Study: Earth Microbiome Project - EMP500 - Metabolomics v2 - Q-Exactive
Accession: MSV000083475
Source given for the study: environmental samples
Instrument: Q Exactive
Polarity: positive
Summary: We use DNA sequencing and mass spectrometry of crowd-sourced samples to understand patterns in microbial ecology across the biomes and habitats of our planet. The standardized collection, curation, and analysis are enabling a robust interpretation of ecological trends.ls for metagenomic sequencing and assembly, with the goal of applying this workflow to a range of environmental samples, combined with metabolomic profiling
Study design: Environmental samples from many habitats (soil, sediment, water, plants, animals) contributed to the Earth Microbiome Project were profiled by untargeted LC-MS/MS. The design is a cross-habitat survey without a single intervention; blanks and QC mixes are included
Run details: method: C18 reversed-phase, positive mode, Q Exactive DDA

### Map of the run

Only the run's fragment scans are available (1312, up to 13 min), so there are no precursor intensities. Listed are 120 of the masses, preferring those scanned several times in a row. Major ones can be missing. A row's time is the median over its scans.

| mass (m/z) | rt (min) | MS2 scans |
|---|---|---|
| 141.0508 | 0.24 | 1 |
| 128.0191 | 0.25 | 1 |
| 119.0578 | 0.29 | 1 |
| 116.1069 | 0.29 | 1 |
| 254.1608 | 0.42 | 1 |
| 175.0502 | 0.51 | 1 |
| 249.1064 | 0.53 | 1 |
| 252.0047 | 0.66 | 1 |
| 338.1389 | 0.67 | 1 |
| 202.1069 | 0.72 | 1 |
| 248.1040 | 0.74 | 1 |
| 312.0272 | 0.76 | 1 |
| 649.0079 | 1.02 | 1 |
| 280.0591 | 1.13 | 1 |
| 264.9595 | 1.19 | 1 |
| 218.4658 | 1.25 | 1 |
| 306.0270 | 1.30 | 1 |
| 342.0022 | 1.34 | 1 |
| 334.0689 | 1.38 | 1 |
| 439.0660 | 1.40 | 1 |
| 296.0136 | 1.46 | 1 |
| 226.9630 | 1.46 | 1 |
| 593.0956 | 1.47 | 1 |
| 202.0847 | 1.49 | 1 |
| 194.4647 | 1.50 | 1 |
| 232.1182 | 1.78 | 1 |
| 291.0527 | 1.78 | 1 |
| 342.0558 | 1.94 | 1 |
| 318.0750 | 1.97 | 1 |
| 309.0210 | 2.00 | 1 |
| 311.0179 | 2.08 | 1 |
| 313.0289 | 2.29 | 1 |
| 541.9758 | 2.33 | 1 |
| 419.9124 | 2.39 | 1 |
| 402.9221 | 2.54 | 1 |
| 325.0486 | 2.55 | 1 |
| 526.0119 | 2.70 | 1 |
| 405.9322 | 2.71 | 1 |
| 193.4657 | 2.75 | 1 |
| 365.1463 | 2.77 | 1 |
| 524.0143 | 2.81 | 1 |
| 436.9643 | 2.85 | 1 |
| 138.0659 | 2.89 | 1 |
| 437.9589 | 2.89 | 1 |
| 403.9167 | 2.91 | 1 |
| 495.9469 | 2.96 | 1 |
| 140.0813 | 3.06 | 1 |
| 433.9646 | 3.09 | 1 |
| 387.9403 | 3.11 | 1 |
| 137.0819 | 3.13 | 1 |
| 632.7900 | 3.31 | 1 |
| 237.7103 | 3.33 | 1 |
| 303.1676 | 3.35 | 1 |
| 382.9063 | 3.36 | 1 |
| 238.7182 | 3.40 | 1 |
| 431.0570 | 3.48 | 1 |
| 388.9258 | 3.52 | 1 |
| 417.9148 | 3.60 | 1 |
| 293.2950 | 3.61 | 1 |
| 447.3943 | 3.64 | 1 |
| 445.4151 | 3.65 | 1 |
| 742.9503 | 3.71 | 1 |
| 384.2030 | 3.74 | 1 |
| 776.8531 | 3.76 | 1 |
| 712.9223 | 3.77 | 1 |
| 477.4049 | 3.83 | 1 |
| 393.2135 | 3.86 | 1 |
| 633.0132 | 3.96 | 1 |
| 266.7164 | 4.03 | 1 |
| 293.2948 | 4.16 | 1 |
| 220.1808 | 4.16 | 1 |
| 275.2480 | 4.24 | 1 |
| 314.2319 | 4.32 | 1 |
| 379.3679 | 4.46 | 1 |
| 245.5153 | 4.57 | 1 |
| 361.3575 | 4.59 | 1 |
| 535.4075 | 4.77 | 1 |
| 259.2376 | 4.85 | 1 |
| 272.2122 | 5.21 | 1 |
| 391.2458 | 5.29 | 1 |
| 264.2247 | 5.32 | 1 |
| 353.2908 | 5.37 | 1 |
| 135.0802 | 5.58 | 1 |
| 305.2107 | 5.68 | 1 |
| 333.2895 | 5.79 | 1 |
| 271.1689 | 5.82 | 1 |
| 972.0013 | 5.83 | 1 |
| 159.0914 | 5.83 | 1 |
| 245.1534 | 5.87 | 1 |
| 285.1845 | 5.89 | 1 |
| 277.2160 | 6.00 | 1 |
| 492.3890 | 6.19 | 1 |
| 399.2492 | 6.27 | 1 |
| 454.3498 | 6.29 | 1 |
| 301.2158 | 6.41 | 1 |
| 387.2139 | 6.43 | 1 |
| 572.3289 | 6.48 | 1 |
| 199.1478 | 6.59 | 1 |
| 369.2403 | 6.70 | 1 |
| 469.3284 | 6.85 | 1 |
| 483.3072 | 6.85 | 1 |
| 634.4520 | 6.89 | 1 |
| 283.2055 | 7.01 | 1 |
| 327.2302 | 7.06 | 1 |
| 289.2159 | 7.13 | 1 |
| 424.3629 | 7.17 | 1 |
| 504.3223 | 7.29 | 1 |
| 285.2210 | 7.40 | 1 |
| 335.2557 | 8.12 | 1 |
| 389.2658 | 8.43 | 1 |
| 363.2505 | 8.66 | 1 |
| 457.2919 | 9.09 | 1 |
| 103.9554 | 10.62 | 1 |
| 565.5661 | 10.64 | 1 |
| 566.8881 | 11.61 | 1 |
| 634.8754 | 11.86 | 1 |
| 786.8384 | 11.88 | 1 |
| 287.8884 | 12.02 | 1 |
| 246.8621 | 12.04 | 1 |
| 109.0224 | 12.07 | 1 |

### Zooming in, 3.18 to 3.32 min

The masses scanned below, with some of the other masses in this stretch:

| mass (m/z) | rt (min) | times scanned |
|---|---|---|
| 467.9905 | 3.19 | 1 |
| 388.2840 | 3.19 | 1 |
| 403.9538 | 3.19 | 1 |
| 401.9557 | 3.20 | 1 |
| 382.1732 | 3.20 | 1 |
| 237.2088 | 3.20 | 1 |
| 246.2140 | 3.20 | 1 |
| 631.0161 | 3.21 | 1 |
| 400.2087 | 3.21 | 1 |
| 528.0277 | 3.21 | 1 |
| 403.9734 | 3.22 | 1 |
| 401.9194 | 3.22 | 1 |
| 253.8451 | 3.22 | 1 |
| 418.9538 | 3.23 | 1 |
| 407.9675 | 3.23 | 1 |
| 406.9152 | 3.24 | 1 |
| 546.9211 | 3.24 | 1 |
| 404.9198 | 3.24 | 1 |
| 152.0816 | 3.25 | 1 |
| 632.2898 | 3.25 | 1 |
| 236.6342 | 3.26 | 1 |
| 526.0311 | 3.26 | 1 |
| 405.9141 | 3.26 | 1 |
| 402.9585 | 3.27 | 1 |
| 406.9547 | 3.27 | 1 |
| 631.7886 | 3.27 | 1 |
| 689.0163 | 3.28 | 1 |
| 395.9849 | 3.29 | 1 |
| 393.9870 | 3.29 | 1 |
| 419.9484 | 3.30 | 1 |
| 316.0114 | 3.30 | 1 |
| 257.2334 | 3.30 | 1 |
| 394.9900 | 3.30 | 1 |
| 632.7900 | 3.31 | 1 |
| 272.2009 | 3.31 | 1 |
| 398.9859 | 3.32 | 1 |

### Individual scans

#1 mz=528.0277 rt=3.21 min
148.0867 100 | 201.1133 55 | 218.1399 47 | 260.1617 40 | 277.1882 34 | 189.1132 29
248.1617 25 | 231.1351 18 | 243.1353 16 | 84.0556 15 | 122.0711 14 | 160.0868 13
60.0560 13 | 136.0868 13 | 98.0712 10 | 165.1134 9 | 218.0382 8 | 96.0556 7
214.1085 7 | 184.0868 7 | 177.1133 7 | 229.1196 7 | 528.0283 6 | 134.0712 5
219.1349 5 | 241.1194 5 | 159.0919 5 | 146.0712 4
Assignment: By mass alone: 165.1134 C8H13N4+, 160.0868 C9H10N3+, 148.0867 C8H10N3+, 136.0868 C7H10N3+, 134.0712 C7H8N3+, 122.0711 C6H8N3+, 98.0712 C4H8N3+, 96.0556 C4H6N3+, 84.0556 C3H6N3+. Formula: undetermined. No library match.

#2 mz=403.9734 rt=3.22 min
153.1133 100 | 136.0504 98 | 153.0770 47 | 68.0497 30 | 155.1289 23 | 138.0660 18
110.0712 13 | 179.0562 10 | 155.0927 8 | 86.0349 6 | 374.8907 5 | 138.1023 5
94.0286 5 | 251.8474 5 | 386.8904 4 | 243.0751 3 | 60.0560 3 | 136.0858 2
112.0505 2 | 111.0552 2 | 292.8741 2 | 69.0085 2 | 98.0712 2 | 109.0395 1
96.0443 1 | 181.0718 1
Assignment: By mass alone: 155.1289 C7H15N4+, 155.0927 C6H11N4O+, 153.1133 C7H13N4+, 153.0770 C6H9N4O+, 138.1023 C7H12N3+, 138.0660 C6H8N3O+, 110.0712 C5H8N3+, 68.0497 C4H6N+. Formula: undetermined. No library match.

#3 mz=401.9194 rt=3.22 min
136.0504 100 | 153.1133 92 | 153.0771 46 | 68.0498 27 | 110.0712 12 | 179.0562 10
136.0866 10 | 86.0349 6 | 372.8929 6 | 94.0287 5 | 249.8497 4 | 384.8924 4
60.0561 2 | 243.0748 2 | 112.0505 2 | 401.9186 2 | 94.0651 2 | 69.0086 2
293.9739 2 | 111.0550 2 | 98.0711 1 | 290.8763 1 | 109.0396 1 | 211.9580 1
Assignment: Likely formula C11H9Br2N5O2 ([M+H]+, ion C11H10Br2N5O2+). (p = 0.94). Likely class: Carboxylic acids and derivatives.
Annotated peaks: 68.0498 = C4H6N+ | 94.0287 = C5H4NO+ | 110.0712 = C5H8N3+ | 136.0504 = C6H6N3O+ | 136.0866 = C7H10N3+ | 153.0771 = C6H9N4O+ | 179.0562 = C7H7N4O2+ | 249.8497 = C5H2Br2NO+ | 372.8929 = C10H7Br2N4O2+ | 401.9186 = C11H10Br2N5O2+ (precursor)
Chance of each structure for C11H9Br2N5O2 [M+H]+: NC1=NC(=O)C(=CC2CNC(=O)c3cc(Br)c(Br)n32)N1 (in silico) (16%) | not listed (84%)

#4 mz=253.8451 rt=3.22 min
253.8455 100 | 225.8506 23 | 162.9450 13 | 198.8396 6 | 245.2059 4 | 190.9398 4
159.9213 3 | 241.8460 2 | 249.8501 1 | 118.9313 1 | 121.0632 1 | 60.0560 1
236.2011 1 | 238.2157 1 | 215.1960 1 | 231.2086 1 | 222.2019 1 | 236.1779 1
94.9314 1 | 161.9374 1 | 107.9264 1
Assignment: Likely inorganic or metal-containing ion. (p = 0.80)

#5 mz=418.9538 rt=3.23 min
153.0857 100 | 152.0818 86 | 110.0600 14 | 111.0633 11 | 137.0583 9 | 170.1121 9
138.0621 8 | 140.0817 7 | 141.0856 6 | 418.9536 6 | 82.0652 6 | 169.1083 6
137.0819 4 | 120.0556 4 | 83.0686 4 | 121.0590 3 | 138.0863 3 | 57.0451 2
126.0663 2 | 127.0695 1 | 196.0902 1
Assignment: By mass alone: 169.1083 C7H13N4O+, 152.0818 C7H10N3O+, 140.0817 C6H10N3O+, 110.0600 C6H8NO+, 82.0652 C5H8N+. Formula: undetermined. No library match.

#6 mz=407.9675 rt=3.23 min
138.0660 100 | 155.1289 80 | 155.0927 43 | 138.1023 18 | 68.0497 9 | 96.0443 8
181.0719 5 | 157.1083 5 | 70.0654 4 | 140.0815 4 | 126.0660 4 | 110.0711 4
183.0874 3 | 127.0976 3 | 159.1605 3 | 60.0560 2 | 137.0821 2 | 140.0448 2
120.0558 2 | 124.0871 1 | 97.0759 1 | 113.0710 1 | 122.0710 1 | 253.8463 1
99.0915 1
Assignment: By mass alone: 157.1083 C6H13N4O+, 155.1289 C7H15N4+, 155.0927 C6H11N4O+, 138.1023 C7H12N3+, 138.0660 C6H8N3O+, 96.0443 C5H6NO+, 68.0497 C4H6N+. Formula: undetermined. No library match.

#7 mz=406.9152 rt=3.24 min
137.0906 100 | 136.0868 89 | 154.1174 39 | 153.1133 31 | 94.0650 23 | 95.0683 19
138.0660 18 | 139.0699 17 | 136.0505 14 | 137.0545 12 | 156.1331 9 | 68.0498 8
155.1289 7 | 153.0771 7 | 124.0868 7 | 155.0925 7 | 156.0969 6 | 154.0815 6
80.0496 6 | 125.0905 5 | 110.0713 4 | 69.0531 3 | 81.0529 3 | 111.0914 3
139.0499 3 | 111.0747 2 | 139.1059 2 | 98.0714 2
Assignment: By mass alone: 155.1289 C7H15N4+, 155.0925 C6H11N4O+, 153.1133 C7H13N4+, 153.0771 C6H9N4O+, 138.0660 C6H8N3O+, 136.0868 C7H10N3+, 124.0868 C6H10N3+, 94.0650 C6H8N+, 80.0496 C5H6N+, 68.0498 C4H6N+. Formula: undetermined. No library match.

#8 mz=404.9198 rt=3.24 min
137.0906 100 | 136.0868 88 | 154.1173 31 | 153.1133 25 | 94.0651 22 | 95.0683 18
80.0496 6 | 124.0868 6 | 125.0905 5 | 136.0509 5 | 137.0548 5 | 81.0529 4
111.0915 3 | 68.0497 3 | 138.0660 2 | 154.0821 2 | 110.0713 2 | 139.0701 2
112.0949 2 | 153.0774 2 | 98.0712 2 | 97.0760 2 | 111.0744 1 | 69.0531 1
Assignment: By mass alone: 153.1133 C7H13N4+, 136.0868 C7H10N3+, 124.0868 C6H10N3+, 94.0651 C6H8N+, 80.0496 C5H6N+. Formula: undetermined. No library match.

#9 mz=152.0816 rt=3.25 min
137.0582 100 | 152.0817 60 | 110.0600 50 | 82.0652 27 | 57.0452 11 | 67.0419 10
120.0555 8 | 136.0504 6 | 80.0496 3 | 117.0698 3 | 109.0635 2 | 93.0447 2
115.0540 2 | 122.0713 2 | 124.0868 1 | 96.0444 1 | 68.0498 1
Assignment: Composition C7H10N3O+; not identified further. (p = 0.97).
Annotated peaks: 57.0452 = C2H5N2+ | 82.0652 = C5H8N+ | 110.0600 = C6H8NO+ | 120.0555 = C6H6N3+ | 136.0504 = C6H6N3O+ | 137.0582 = C6H7N3O+• | 152.0817 = C7H10N3O+ (precursor)

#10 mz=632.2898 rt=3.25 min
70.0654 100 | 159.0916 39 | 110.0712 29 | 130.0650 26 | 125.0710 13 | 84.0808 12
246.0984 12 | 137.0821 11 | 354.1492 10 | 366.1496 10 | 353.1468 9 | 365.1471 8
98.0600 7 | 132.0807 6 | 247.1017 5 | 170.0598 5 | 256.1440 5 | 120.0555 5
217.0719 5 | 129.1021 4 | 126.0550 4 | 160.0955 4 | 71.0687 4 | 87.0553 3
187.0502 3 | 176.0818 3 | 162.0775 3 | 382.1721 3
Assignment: Tentative composition C28H43N5NaO10+. This ion alone may not settle the call. (p = 0.56).
Annotated peaks: 70.0654 = C4H8N+ | 84.0808 = C5H10N+ | 98.0600 = C5H8NO+ | 110.0712 = C5H8N3+ | 120.0555 = C6H6N3+ | 125.0710 = C6H9N2O+ | 126.0550 = C6H8NO2+ | 129.1021 = C6H13N2O+ | 130.0650 = C9H8N+ | 132.0807 = C9H10N+ | 137.0821 = C6H9N4+ | 159.0916 = C10H11N2+ | 170.0598 = C11H8NO+ | 217.0719 = C10H9N4O2+ | 246.0984 = C11H12N5O2+ | 256.1440 = C15H18N3O+ | 353.1468 = C18H22N2NaO4+ | 354.1492 = C12H24N3O9+ | 365.1471 = C19H22N2NaO4+ | 366.1496 = C13H24N3O9+

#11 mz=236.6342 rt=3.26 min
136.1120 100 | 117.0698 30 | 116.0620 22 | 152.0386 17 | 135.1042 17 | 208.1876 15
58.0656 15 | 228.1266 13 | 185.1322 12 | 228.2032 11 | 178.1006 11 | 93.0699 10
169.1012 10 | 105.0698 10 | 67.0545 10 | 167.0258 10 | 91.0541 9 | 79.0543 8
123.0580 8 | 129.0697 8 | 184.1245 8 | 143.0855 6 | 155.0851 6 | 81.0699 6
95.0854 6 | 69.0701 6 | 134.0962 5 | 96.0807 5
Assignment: Formula: undetermined. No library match.

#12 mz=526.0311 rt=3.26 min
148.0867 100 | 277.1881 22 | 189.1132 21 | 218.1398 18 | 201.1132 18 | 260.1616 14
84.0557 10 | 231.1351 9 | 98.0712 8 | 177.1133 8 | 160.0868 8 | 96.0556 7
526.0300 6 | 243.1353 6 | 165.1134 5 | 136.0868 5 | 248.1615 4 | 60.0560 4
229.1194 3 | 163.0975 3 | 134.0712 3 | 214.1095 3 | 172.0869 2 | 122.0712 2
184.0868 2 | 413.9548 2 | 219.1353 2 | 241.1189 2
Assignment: By mass alone: 165.1134 C8H13N4+, 160.0868 C9H10N3+, 148.0867 C8H10N3+, 98.0712 C4H8N3+, 96.0556 C4H6N3+, 84.0557 C3H6N3+. Formula: undetermined. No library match.

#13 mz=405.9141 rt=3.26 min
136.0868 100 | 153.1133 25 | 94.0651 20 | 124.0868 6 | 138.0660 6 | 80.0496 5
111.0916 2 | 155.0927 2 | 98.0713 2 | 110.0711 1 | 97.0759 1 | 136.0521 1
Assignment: By mass alone: 153.1133 C7H13N4+, 138.0660 C6H8N3O+, 136.0868 C7H10N3+, 124.0868 C6H10N3+, 94.0651 C6H8N+, 80.0496 C5H6N+. Formula: undetermined. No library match.

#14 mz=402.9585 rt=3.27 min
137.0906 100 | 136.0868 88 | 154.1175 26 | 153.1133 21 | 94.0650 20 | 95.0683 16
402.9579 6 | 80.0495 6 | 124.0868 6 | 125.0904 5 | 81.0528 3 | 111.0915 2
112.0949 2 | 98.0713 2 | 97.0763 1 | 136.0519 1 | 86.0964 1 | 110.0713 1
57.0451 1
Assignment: By mass alone: 153.1133 C7H13N4+, 136.0868 C7H10N3+, 124.0868 C6H10N3+, 94.0650 C6H8N+, 80.0495 C5H6N+. Formula: undetermined. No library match.

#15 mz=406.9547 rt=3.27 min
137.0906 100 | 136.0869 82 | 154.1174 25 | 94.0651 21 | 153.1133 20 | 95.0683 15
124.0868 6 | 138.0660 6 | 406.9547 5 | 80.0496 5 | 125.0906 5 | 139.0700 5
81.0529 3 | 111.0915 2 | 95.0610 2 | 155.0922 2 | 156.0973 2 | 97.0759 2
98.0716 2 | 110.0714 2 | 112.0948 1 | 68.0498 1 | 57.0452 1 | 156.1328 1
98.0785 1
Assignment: By mass alone: 153.1133 C7H13N4+, 138.0660 C6H8N3O+, 136.0869 C7H10N3+, 124.0868 C6H10N3+, 94.0651 C6H8N+, 80.0496 C5H6N+. Formula: undetermined. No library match.

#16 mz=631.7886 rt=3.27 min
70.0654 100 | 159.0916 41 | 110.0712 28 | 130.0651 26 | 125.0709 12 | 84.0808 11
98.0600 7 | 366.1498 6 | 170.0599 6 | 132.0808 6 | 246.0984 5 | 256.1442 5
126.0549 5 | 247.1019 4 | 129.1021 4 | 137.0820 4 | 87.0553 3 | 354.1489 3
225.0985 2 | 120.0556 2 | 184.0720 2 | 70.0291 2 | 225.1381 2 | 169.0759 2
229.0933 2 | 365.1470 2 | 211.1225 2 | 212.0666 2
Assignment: By mass alone: 159.0916 C10H11N2+, 132.0808 C9H10N+, 130.0651 C9H8N+, 125.0709 C6H9N2O+, 110.0712 C5H8N3+, 98.0600 C5H8NO+, 84.0808 C5H10N+, 70.0654 C4H8N+. Commonly read as 159.0916 (tryptophan immonium), 130.0651 (indole methylene), 110.0712 (histidine immonium), though other structures fit. Formula: undetermined. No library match.

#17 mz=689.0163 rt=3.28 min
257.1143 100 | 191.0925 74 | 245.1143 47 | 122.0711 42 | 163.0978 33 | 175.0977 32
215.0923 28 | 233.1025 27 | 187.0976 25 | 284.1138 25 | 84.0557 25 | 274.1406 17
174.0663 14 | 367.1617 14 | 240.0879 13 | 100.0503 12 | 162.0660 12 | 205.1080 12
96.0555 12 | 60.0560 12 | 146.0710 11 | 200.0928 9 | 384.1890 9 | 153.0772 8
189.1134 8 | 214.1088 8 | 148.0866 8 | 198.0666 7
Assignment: By mass alone: 163.0978 C8H11N4+, 153.0772 C6H9N4O+, 148.0866 C8H10N3+, 146.0710 C8H8N3+, 122.0711 C6H8N3+, 100.0503 C3H6N3O+, 96.0555 C4H6N3+, 84.0557 C3H6N3+. Formula: undetermined. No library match.

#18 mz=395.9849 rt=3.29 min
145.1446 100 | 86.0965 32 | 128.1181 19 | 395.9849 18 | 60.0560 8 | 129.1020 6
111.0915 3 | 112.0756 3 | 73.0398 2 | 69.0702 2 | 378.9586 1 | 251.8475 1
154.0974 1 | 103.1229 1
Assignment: By mass alone: 145.1446 C6H17N4+, 129.1020 C6H13N2O+, 128.1181 C6H14N3+, 86.0965 C5H12N+. Commonly read as 86.0965 (leucine or isoleucine immonium), though other structures fit. Formula: undetermined. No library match.

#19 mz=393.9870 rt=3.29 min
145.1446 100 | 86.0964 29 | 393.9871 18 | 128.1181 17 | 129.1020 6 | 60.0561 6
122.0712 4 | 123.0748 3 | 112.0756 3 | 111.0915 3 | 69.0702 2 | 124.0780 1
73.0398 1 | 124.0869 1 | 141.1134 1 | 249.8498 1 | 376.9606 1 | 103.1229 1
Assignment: Likely formula C11H17Br2N5O ([M+H]+, ion C11H18Br2N5O+). (p = 0.96). Likely class: Carboxylic acids and derivatives.
Annotated peaks: 86.0964 = C5H12N+ | 128.1181 = C6H14N3+ | 129.1020 = C6H13N2O+ | 145.1446 = C6H17N4+ | 393.9871 = C11H18Br2N5O+ (precursor)
Chance of each structure for C11H17Br2N5O [M+H]+: N=C(N)NCCCCCNC(=O)c1cc(Br)c(Br)[nH]1 (in silico) (17%) | not listed (83%)

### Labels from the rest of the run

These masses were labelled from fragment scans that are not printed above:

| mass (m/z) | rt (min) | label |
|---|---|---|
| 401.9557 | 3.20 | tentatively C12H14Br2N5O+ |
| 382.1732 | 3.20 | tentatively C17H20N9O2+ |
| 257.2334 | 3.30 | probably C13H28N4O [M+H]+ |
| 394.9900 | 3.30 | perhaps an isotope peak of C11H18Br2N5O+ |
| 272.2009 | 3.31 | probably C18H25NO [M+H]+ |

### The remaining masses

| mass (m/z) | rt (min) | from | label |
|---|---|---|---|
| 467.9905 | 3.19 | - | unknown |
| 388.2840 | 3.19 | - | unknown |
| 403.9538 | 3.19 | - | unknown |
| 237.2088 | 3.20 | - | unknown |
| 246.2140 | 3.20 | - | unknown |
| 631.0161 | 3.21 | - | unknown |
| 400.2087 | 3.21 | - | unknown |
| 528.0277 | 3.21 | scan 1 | unknown |
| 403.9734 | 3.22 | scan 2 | unknown |
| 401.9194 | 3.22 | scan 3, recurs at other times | probably C11H9Br2N5O2 [M+H]+ (perhaps background, or a peak's tail) |
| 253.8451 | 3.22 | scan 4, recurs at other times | probably an inorganic or metal-containing ion (perhaps background, or a peak's tail) |
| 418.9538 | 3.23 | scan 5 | unknown |
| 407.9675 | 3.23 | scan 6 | unknown |
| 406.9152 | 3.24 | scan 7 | unknown |
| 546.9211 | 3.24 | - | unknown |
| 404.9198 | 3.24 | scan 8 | unknown |
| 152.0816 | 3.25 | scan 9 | C7H10N3O+ |
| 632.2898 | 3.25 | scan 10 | tentatively C28H43N5NaO10+ |
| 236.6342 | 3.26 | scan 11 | unknown |
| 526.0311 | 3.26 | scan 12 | unknown |
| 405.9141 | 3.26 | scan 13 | unknown |
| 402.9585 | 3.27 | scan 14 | unknown |
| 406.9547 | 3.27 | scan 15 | unknown |
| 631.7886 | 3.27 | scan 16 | unknown |
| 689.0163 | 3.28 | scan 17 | unknown |
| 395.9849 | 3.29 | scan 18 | unknown |
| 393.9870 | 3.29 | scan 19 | probably C11H17Br2N5O [M+H]+ |
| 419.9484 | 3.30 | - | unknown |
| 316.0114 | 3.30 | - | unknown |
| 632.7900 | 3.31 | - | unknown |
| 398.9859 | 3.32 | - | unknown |